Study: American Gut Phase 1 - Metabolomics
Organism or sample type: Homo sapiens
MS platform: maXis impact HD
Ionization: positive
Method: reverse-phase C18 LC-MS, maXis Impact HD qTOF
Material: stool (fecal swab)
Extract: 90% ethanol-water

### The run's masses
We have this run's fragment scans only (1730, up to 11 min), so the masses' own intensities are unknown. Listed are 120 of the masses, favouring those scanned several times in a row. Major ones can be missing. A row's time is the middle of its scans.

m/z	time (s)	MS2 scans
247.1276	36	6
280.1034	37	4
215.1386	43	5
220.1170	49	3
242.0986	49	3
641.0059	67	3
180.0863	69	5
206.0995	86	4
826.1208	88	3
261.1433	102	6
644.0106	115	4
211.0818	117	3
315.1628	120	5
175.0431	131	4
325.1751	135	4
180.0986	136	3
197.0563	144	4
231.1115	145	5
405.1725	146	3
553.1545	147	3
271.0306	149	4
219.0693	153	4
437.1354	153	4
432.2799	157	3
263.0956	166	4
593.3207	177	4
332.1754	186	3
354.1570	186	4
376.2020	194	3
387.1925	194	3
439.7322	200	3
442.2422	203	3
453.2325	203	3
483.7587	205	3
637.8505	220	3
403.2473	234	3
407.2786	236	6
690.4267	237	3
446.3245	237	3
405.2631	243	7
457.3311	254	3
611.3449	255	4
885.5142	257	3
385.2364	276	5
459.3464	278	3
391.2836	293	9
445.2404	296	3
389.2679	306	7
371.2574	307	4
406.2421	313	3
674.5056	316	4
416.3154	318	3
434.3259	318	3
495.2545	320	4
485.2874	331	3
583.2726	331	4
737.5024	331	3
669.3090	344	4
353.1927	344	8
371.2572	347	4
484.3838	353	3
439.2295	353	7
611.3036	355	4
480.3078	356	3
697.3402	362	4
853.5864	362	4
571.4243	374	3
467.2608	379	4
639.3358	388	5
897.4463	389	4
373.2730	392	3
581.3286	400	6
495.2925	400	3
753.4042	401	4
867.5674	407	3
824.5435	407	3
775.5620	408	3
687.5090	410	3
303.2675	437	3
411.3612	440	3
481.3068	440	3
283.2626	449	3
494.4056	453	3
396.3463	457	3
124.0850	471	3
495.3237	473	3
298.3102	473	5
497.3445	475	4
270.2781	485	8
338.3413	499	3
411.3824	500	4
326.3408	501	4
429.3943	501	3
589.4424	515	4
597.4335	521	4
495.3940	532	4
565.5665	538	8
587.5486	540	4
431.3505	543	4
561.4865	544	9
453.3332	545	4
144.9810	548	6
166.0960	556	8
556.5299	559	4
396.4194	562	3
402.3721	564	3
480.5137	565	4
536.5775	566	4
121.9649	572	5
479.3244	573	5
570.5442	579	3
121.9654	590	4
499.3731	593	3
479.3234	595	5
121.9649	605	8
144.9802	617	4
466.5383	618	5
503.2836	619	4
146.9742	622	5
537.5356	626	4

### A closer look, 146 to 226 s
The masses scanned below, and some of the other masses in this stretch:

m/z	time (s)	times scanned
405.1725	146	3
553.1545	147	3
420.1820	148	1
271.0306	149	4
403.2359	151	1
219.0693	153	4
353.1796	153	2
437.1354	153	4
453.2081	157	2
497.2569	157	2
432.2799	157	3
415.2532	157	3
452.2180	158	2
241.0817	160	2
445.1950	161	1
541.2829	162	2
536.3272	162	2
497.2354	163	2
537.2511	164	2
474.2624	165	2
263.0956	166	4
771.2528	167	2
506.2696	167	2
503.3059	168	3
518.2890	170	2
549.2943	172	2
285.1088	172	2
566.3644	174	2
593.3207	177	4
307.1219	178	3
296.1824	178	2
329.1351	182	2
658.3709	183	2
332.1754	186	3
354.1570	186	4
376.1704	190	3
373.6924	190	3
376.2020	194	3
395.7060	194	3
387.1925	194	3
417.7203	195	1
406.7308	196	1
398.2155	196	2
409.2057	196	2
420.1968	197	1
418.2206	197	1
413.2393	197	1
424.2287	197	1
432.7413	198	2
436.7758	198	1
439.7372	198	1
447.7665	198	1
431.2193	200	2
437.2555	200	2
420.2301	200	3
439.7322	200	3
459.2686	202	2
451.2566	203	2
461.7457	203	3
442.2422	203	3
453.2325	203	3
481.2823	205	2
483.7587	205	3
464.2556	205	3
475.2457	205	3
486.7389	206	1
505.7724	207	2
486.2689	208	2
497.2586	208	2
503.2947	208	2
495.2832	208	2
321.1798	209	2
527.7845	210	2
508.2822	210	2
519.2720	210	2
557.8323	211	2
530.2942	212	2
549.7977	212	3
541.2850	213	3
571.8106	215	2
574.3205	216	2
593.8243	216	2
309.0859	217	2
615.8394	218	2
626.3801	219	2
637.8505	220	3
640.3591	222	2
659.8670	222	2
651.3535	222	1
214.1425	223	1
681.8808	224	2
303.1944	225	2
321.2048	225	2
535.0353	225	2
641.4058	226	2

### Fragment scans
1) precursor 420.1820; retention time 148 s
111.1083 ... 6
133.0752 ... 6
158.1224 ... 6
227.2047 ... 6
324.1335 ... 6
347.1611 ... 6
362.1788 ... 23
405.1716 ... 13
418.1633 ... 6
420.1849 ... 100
Small ions: 133.0752 C8H9N2+.

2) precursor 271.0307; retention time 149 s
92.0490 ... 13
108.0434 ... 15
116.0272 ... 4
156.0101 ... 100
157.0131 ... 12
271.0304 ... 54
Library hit: sulfamethizole; C9H10N4O2S2; [M+H]+; Cc1nnc(NS(=O)(=O)c2ccc(N)cc2)s1. No standard was run, so an isomer is possible. Class: Benzenoids > Benzene and substituted derivatives.
Assigned peaks:
  92.0490 = C6H6N+
  108.0434 = C6H6NO+
  116.0272 = C3H6N3S+
  156.0101 = C6H6NO2S+
  271.0304 = C9H11N4O2S2+ precursor

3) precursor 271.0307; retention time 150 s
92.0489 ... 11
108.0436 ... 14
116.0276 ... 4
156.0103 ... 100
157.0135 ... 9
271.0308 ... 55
C9H10N4O2S2, seen as [M+H]+. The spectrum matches sulfamethizole, c1(C)nnc(NS(=O)(=O)c2ccc(N)cc2)s1 (MSI level 2). No standard was run, so an isomer is possible. Class: Benzenoids > Benzene and substituted derivatives.
Assigned peaks:
  92.0489 = C6H6N+
  108.0436 = C6H6NO+
  116.0276 = C3H6N3S+
  156.0103 = C6H6NO2S+
  271.0308 = C9H11N4O2S2+ precursor

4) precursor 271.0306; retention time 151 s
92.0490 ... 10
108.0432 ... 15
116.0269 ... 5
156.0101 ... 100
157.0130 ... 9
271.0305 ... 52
C9H10N4O2S2, seen as [M+H]+. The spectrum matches sulfamethizole, Cc1nnc(NS(=O)(=O)c2ccc(N)cc2)s1 (MSI level 2). Class: Benzene and substituted derivatives.
Assigned peaks:
  92.0490 = C6H6N+
  108.0432 = C6H6NO+
  116.0269 = C3H6N3S+
  156.0101 = C6H6NO2S+
  271.0305 = C9H11N4O2S2+ precursor

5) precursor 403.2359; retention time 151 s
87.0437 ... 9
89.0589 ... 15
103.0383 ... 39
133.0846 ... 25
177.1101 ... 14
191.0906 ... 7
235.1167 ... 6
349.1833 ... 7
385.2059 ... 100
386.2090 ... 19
Probably not a sample metabolite as such: magnesium adduct ion, MgC14H36N4O6Na+.

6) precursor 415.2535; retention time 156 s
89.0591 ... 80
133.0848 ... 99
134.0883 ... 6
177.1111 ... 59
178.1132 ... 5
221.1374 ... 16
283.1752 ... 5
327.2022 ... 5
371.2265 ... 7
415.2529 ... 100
Putatively Nonaethylene glycol (C18H38O10, [M+H]+): OCCOCCOCCOCCOCCOCCOCCOCCOCCO. Compound class: Organooxygen compounds.
Assigned peaks:
  89.0591 = C4H9O2+
  133.0848 = C6H13O3+
  177.1111 = C8H17O4+
  221.1374 = C10H21O5+
  283.1752 = C12H27O7+
  371.2265 = C16H35O9+
  415.2529 = C18H39O10+ precursor

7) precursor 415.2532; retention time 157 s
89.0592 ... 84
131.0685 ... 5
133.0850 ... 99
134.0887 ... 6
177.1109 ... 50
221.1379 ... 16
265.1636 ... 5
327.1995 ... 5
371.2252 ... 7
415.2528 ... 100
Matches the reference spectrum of Nonaethylene glycol. Formula C18H38O10, ion [M+H]+, structure OCCOCCOCCOCCOCCOCCOCCOCCOCCO. Isomers are not excluded. Compound class: Organooxygen compounds.
Assigned peaks:
  89.0592 = C4H9O2+
  131.0685 = C6H11O3+
  133.0850 = C6H13O3+
  177.1109 = C8H17O4+
  221.1379 = C10H21O5+
  265.1636 = C12H25O6+
  327.1995 = C14H31O8+
  371.2252 = C16H35O9+
  415.2528 = C18H39O10+ precursor

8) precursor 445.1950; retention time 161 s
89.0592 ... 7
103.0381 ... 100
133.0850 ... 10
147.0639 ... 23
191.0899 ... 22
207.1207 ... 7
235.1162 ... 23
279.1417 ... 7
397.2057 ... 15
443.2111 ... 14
Small ions: 103.0381 C4H7O3+, 89.0592 C4H9O2+.

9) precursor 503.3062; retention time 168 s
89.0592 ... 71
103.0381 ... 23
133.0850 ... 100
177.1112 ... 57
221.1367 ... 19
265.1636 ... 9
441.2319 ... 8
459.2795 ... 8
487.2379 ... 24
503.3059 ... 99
Formula C22H46O12, ion [M+H]+. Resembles undecaethylene glycol (OCCOCCOCCOCCOCCOCCOCCOCCOCCOCCOCCO) but not peak for peak; possibly an isomer. Class: Organic oxygen compounds > Organooxygen compounds.
Assigned peaks:
  89.0592 = C4H9O2+
  133.0850 = C6H13O3+
  177.1112 = C8H17O4+
  221.1367 = C10H21O5+
  265.1636 = C12H25O6+
  503.3059 = C22H47O12+ precursor

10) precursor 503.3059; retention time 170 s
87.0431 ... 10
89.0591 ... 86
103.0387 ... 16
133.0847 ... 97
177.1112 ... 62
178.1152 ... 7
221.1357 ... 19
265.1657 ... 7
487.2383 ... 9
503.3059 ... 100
Level 3: C22H46O12 | [M+H]+ | undecaethylene glycol or isomer | OCCOCCOCCOCCOCCOCCOCCOCCOCCOCCOCCO. Compound class: Organic oxygen compounds > Organooxygen compounds.
Assigned peaks:
  87.0431 = C4H7O2+
  89.0591 = C4H9O2+
  133.0847 = C6H13O3+
  177.1112 = C8H17O4+
  221.1357 = C10H21O5+
  503.3059 = C22H47O12+ precursor

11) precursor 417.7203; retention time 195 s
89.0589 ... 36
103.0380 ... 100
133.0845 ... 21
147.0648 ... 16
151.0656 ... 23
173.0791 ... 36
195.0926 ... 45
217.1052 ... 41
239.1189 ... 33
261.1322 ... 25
Small ions: 103.0380 C4H7O3+, 89.0589 C4H9O2+.

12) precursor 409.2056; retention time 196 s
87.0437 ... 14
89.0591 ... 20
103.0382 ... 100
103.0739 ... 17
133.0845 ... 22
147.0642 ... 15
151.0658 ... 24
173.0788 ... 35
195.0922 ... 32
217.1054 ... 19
Ion formula probably C18H33O10+.
Assigned peaks:
  87.0437 = C4H7O2+
  89.0591 = C4H9O2+
  103.0382 = C4H7O3+
  103.0739 = C5H11O2+
  133.0845 = C6H13O3+
  147.0642 = C6H11O4+
  173.0788 = C8H13O4+
  217.1054 = C10H17O5+

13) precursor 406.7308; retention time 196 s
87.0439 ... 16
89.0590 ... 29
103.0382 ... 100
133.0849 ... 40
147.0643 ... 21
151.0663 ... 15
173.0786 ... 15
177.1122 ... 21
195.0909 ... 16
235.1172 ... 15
Small ions: 103.0382 C4H7O3+, 89.0590 C4H9O2+, 87.0439 C4H7O2+.

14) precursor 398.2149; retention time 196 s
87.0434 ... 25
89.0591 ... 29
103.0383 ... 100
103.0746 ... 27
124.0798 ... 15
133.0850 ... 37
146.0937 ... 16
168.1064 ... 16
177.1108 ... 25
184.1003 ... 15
Probably not a sample metabolite as such: magnesium adduct ion, MgC16H37NO6Cl+.

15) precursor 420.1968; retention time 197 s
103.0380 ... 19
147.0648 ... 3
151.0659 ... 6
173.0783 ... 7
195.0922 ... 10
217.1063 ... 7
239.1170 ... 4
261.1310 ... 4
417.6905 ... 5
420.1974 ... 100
Probably not a sample metabolite as such: magnesium adduct ion, MgC16H33N4O5Cl+.

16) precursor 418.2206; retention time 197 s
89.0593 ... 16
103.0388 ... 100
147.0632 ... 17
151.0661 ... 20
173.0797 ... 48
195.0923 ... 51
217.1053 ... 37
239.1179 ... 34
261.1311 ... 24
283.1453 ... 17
Small ions: 103.0388 C4H7O3+, 89.0593 C4H9O2+.

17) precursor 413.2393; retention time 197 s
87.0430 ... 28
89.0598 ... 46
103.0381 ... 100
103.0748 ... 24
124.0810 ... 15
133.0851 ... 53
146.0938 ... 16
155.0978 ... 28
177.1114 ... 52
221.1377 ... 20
Ion formula probably C18H37O10+. This scan alone may not settle the call.
Assigned peaks:
  87.0430 = C4H7O2+
  89.0598 = C4H9O2+
  103.0381 = C4H7O3+
  103.0748 = C5H11O2+
  133.0851 = C6H13O3+
  177.1114 = C8H17O4+
  221.1377 = C10H21O5+

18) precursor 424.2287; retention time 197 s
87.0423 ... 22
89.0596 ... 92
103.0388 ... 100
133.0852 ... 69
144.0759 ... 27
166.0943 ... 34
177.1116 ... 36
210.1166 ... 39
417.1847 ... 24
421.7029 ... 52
Probably not a sample metabolite as such: magnesium adduct ion, MgC16H37N4O5Cl+.

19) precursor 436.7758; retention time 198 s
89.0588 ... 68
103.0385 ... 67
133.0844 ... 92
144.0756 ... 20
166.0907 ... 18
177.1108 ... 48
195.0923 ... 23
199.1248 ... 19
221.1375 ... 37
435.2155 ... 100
Small ions: 103.0385 C4H7O3+, 89.0588 C4H9O2+.

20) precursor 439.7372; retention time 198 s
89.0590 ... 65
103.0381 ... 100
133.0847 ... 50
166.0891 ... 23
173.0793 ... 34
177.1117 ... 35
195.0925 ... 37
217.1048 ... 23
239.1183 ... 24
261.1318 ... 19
Small ions: 103.0381 C4H7O3+, 89.0590 C4H9O2+.

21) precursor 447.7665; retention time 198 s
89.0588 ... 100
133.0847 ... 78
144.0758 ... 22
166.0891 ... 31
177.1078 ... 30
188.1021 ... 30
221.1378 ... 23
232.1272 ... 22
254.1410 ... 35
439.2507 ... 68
Small ions: 89.0588 C4H9O2+.

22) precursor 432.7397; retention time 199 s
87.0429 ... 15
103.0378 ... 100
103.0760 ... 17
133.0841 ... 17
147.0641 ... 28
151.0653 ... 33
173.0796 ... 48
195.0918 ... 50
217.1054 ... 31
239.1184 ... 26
Small ions: 103.0378 C4H7O3+, 87.0429 C4H7O2+.

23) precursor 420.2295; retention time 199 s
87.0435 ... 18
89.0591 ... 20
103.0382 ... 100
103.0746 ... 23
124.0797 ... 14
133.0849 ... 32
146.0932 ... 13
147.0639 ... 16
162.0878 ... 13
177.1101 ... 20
Small ions: 103.0382 C4H7O3+, 89.0591 C4H9O2+, 87.0435 C4H7O2+.

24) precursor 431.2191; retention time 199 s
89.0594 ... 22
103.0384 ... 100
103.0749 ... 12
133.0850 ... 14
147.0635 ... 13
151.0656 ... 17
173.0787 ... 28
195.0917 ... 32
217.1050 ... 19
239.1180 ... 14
Ranked ion formulas (unconfirmed): C21H36O7P+, score 0.60. Top candidate: [M+H]+ of C21H35O7P. Under C21H36O7P+: assigned ions: 173.0787 C8H13O4+, 147.0635 C6H11O4+, 133.0850 C6H13O3+, 103.0749 C5H11O2+, 103.0384 C4H7O3+, 89.0594 C4H9O2+.

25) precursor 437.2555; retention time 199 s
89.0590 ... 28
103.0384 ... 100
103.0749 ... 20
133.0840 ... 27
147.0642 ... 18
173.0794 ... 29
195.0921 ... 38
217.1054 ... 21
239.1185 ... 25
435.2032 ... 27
Small ions: 103.0384 C4H7O3+, 89.0590 C4H9O2+.

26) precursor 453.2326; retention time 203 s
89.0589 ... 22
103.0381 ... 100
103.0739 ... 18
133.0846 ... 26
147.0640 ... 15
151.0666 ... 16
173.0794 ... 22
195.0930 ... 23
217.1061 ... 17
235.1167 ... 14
Ion formula C20H37O11+; adduct and structure open.
Assigned peaks:
  89.0589 = C4H9O2+
  103.0381 = C4H7O3+
  103.0739 = C5H11O2+
  133.0846 = C6H13O3+
  147.0640 = C6H11O4+
  173.0794 = C8H13O4+
  217.1061 = C10H17O5+
  235.1167 = C10H19O6+

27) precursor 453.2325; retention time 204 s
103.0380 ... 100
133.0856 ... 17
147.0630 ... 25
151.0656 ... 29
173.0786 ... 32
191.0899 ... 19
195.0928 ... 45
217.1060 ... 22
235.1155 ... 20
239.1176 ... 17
Ion formula C20H37O11+; adduct and structure open.
Assigned peaks:
  103.0380 = C4H7O3+
  133.0856 = C6H13O3+
  173.0786 = C8H13O4+
  191.0899 = C8H15O5+
  217.1060 = C10H17O5+
  235.1155 = C10H19O6+

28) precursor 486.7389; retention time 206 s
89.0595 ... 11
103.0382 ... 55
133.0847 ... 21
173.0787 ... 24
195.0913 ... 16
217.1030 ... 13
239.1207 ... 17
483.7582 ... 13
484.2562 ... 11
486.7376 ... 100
Small ions: 103.0382 C4H7O3+, 89.0595 C4H9O2+.

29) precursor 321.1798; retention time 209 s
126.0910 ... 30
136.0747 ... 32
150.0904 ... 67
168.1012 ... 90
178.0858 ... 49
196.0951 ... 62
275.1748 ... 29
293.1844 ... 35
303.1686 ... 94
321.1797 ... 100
Ion formula C17H25N2O4+; adduct and structure open.
Assigned peaks:
  126.0910 = C7H12NO+
  136.0747 = C8H10NO+
  150.0904 = C9H12NO+
  168.1012 = C9H14NO2+
  178.0858 = C10H12NO2+
  196.0951 = C10H14NO3+
  275.1748 = C16H23N2O2+
  293.1844 = C16H25N2O3+
  303.1686 = C17H23N2O3+
  321.1797 = C17H25N2O4+ precursor

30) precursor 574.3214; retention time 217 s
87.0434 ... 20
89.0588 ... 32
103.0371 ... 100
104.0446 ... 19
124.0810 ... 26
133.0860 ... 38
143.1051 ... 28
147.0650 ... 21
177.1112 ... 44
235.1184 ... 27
Small ions: 89.0588 C4H9O2+, 87.0434 C4H7O2+.

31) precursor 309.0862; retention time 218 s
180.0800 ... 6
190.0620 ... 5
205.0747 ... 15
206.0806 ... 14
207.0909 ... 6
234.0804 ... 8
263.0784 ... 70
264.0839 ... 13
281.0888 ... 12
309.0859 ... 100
Likely Flazin, O=C(O)c1cc2c([nH]c3ccccc32)c(-c2ccc(CO)o2)n1 (C17H12N2O4, [M+H]+). Class: Harmala alkaloids.
Assigned peaks:
  180.0800 = C13H10N+
  205.0747 = C14H9N2+
  207.0909 = C14H11N2+
  263.0784 = C16H11N2O2+
  281.0888 = C16H13N2O3+
  309.0859 = C17H13N2O4+ precursor
Structure candidates for C17H12N2O4 [M+H]+, most likely first:
  Flazin, O=C(O)c1cc2c([nH]c3ccccc32)c(-c2ccc(CO)o2)n1, p=0.78
  none of these, p=0.22

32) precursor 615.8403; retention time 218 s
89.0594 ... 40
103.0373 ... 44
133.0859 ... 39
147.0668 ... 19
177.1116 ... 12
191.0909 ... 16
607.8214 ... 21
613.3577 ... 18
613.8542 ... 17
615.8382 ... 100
Small ions: 133.0859 C6H13O3+, 103.0373 C4H7O3+, 89.0594 C4H9O2+.

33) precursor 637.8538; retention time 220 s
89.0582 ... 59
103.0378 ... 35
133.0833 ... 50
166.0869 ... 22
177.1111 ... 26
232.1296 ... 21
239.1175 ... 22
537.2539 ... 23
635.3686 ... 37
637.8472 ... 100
Small ions: 103.0378 C4H7O3+, 89.0582 C4H9O2+.

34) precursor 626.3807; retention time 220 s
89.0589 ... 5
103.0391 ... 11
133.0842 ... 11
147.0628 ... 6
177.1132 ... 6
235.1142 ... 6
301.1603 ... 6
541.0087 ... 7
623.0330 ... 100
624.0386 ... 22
Small ions: 103.0391 C4H7O3+, 89.0589 C4H9O2+.

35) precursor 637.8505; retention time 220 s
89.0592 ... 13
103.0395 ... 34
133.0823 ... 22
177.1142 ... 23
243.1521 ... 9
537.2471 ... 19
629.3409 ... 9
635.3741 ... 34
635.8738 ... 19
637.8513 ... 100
Small ions: 89.0592 C4H9O2+.

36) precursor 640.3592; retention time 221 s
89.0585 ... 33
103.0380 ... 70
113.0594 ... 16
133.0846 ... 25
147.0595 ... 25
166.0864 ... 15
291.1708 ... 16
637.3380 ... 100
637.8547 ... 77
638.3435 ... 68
Small ions: 103.0380 C4H7O3+, 89.0585 C4H9O2+.

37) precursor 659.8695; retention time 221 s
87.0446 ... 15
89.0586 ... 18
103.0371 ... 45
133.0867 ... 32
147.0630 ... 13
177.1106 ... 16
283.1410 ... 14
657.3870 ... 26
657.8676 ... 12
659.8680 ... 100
Small ions: 89.0586 C4H9O2+, 87.0446 C4H7O2+.

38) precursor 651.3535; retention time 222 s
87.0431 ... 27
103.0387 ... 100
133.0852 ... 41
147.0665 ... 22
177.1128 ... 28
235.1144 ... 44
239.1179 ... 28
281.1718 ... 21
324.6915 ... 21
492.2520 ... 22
Small ions: 103.0387 C4H7O3+, 87.0431 C4H7O2+.

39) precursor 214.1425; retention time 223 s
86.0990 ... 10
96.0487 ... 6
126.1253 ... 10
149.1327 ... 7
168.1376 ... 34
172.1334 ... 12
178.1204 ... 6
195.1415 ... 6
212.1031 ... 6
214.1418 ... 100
C11H20NO3+; most likely C11H19NO3 as [M+H]+. No structure assigned.

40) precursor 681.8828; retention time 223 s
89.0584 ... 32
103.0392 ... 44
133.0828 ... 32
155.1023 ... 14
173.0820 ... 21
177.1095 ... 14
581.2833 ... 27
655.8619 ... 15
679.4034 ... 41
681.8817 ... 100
Small ions: 103.0392 C4H7O3+, 89.0584 C4H9O2+.

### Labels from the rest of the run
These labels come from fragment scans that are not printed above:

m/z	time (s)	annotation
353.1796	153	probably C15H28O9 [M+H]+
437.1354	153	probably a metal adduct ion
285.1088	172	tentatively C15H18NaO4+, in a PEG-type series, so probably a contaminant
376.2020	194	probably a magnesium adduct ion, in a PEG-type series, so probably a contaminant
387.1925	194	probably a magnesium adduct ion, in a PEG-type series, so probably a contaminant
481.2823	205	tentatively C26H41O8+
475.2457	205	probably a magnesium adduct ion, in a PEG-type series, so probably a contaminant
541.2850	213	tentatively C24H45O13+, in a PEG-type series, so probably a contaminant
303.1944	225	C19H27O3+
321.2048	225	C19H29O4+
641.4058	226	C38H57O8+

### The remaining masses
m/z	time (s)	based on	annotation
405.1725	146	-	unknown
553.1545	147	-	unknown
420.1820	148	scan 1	unknown
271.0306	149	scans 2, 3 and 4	putatively sulfamethizole, C9H10N4O2S2 [M+H]+, often an added standard
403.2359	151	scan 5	probably a magnesium adduct ion
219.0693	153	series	likely an ethoxylated polymer, in a series with steps of C2H4O
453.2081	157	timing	probably [M+K]+ of the molecule that gives 415.2532 (putatively Nonaethylene glycol), usually a lab contaminant
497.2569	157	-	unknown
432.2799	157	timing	probably [M+NH4]+ of the molecule that gives 415.2532 (putatively Nonaethylene glycol), usually a lab contaminant
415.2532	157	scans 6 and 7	putatively Nonaethylene glycol, C18H38O10 [M+H]+, usually a lab contaminant
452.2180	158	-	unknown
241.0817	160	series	likely an ethoxylated polymer, in a series with steps of C2H4O
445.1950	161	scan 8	unknown
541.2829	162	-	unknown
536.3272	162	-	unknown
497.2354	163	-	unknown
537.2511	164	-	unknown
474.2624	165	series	likely an ethoxylated polymer, in a series with steps of C2H4O
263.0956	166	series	likely an ethoxylated polymer, in a series with steps of C2H4O
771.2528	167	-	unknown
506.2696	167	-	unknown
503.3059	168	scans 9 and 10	tentatively undecaethylene glycol or an isomer, C22H46O12 [M+H]+, usually a lab contaminant
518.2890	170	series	likely an ethoxylated polymer, in a series with steps of C2H4O
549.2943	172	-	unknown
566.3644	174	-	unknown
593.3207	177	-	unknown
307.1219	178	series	likely an ethoxylated polymer, in a series with steps of C2H4O
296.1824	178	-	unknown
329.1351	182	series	likely an ethoxylated polymer, in a series with steps of C2H4O
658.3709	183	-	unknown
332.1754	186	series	likely an ethoxylated polymer, in a series with steps of C2H4O
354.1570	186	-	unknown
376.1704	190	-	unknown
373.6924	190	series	likely an ethoxylated polymer, in a series with steps of C2H4O
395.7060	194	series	likely an ethoxylated polymer, in a series with steps of C2H4O
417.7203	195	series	likely an ethoxylated polymer, in a series with steps of C2H4O
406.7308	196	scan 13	unknown
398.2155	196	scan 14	probably a magnesium adduct ion, in a PEG-type series, so probably a contaminant
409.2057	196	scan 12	tentatively C18H33O10+, in a PEG-type series, so probably a contaminant
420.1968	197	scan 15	probably a magnesium adduct ion
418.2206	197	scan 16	unknown
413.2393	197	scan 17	tentatively C18H37O10+
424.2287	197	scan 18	probably a magnesium adduct ion
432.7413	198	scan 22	unknown
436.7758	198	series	likely an ethoxylated polymer, in a series with steps of C2H4O
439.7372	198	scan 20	unknown
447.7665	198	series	likely an ethoxylated polymer, in a series with steps of C2H4O
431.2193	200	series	likely an ethoxylated polymer, in a series with steps of C2H4O
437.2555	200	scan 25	unknown
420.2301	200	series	likely an ethoxylated polymer, in a series with steps of C2H4O
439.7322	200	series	likely an ethoxylated polymer, in a series with steps of C2H4O
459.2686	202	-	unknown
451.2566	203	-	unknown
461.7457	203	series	likely an ethoxylated polymer, in a series with steps of C2H4O
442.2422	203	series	likely an ethoxylated polymer, in a series with steps of C2H4O
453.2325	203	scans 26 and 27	C20H37O11+, in a PEG-type series, so probably a contaminant
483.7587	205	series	likely an ethoxylated polymer, in a series with steps of C2H4O
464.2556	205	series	likely an ethoxylated polymer, in a series with steps of C2H4O
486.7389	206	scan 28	unknown
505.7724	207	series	likely an ethoxylated polymer, in a series with steps of C2H4O
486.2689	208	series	likely an ethoxylated polymer, in a series with steps of C2H4O
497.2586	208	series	likely an ethoxylated polymer, in a series with steps of C2H4O
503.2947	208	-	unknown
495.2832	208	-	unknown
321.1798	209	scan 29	C17H25N2O4+
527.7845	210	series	likely an ethoxylated polymer, in a series with steps of C2H4O
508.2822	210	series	likely an ethoxylated polymer, in a series with steps of C2H4O
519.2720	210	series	likely an ethoxylated polymer, in a series with steps of C2H4O
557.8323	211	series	likely an ethoxylated polymer, in a series with steps of C2H4O
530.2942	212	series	likely an ethoxylated polymer, in a series with steps of C2H4O
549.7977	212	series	likely an ethoxylated polymer, in a series with steps of C2H4O
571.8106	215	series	likely an ethoxylated polymer, in a series with steps of C2H4O
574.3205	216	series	likely an ethoxylated polymer, in a series with steps of C2H4O
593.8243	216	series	likely an ethoxylated polymer, in a series with steps of C2H4O
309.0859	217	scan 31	likely Flazin, C17H12N2O4 [M+H]+
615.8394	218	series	likely an ethoxylated polymer, in a series with steps of C2H4O
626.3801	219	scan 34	unknown
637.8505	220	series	likely an ethoxylated polymer, in a series with steps of C2H4O
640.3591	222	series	likely an ethoxylated polymer, in a series with steps of C2H4O
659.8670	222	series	likely an ethoxylated polymer, in a series with steps of C2H4O
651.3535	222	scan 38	unknown
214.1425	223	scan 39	probably C11H19NO3 [M+H]+
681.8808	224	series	likely an ethoxylated polymer, in a series with steps of C2H4O
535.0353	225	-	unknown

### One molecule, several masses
- At 157 s, 3 masses probably come from one molecule, putatively Nonaethylene glycol (C18H38O10), usually a lab contaminant: 415.2532 [M+H]+, 432.2799 [M+NH4]+ and 453.2081 [M+K]+.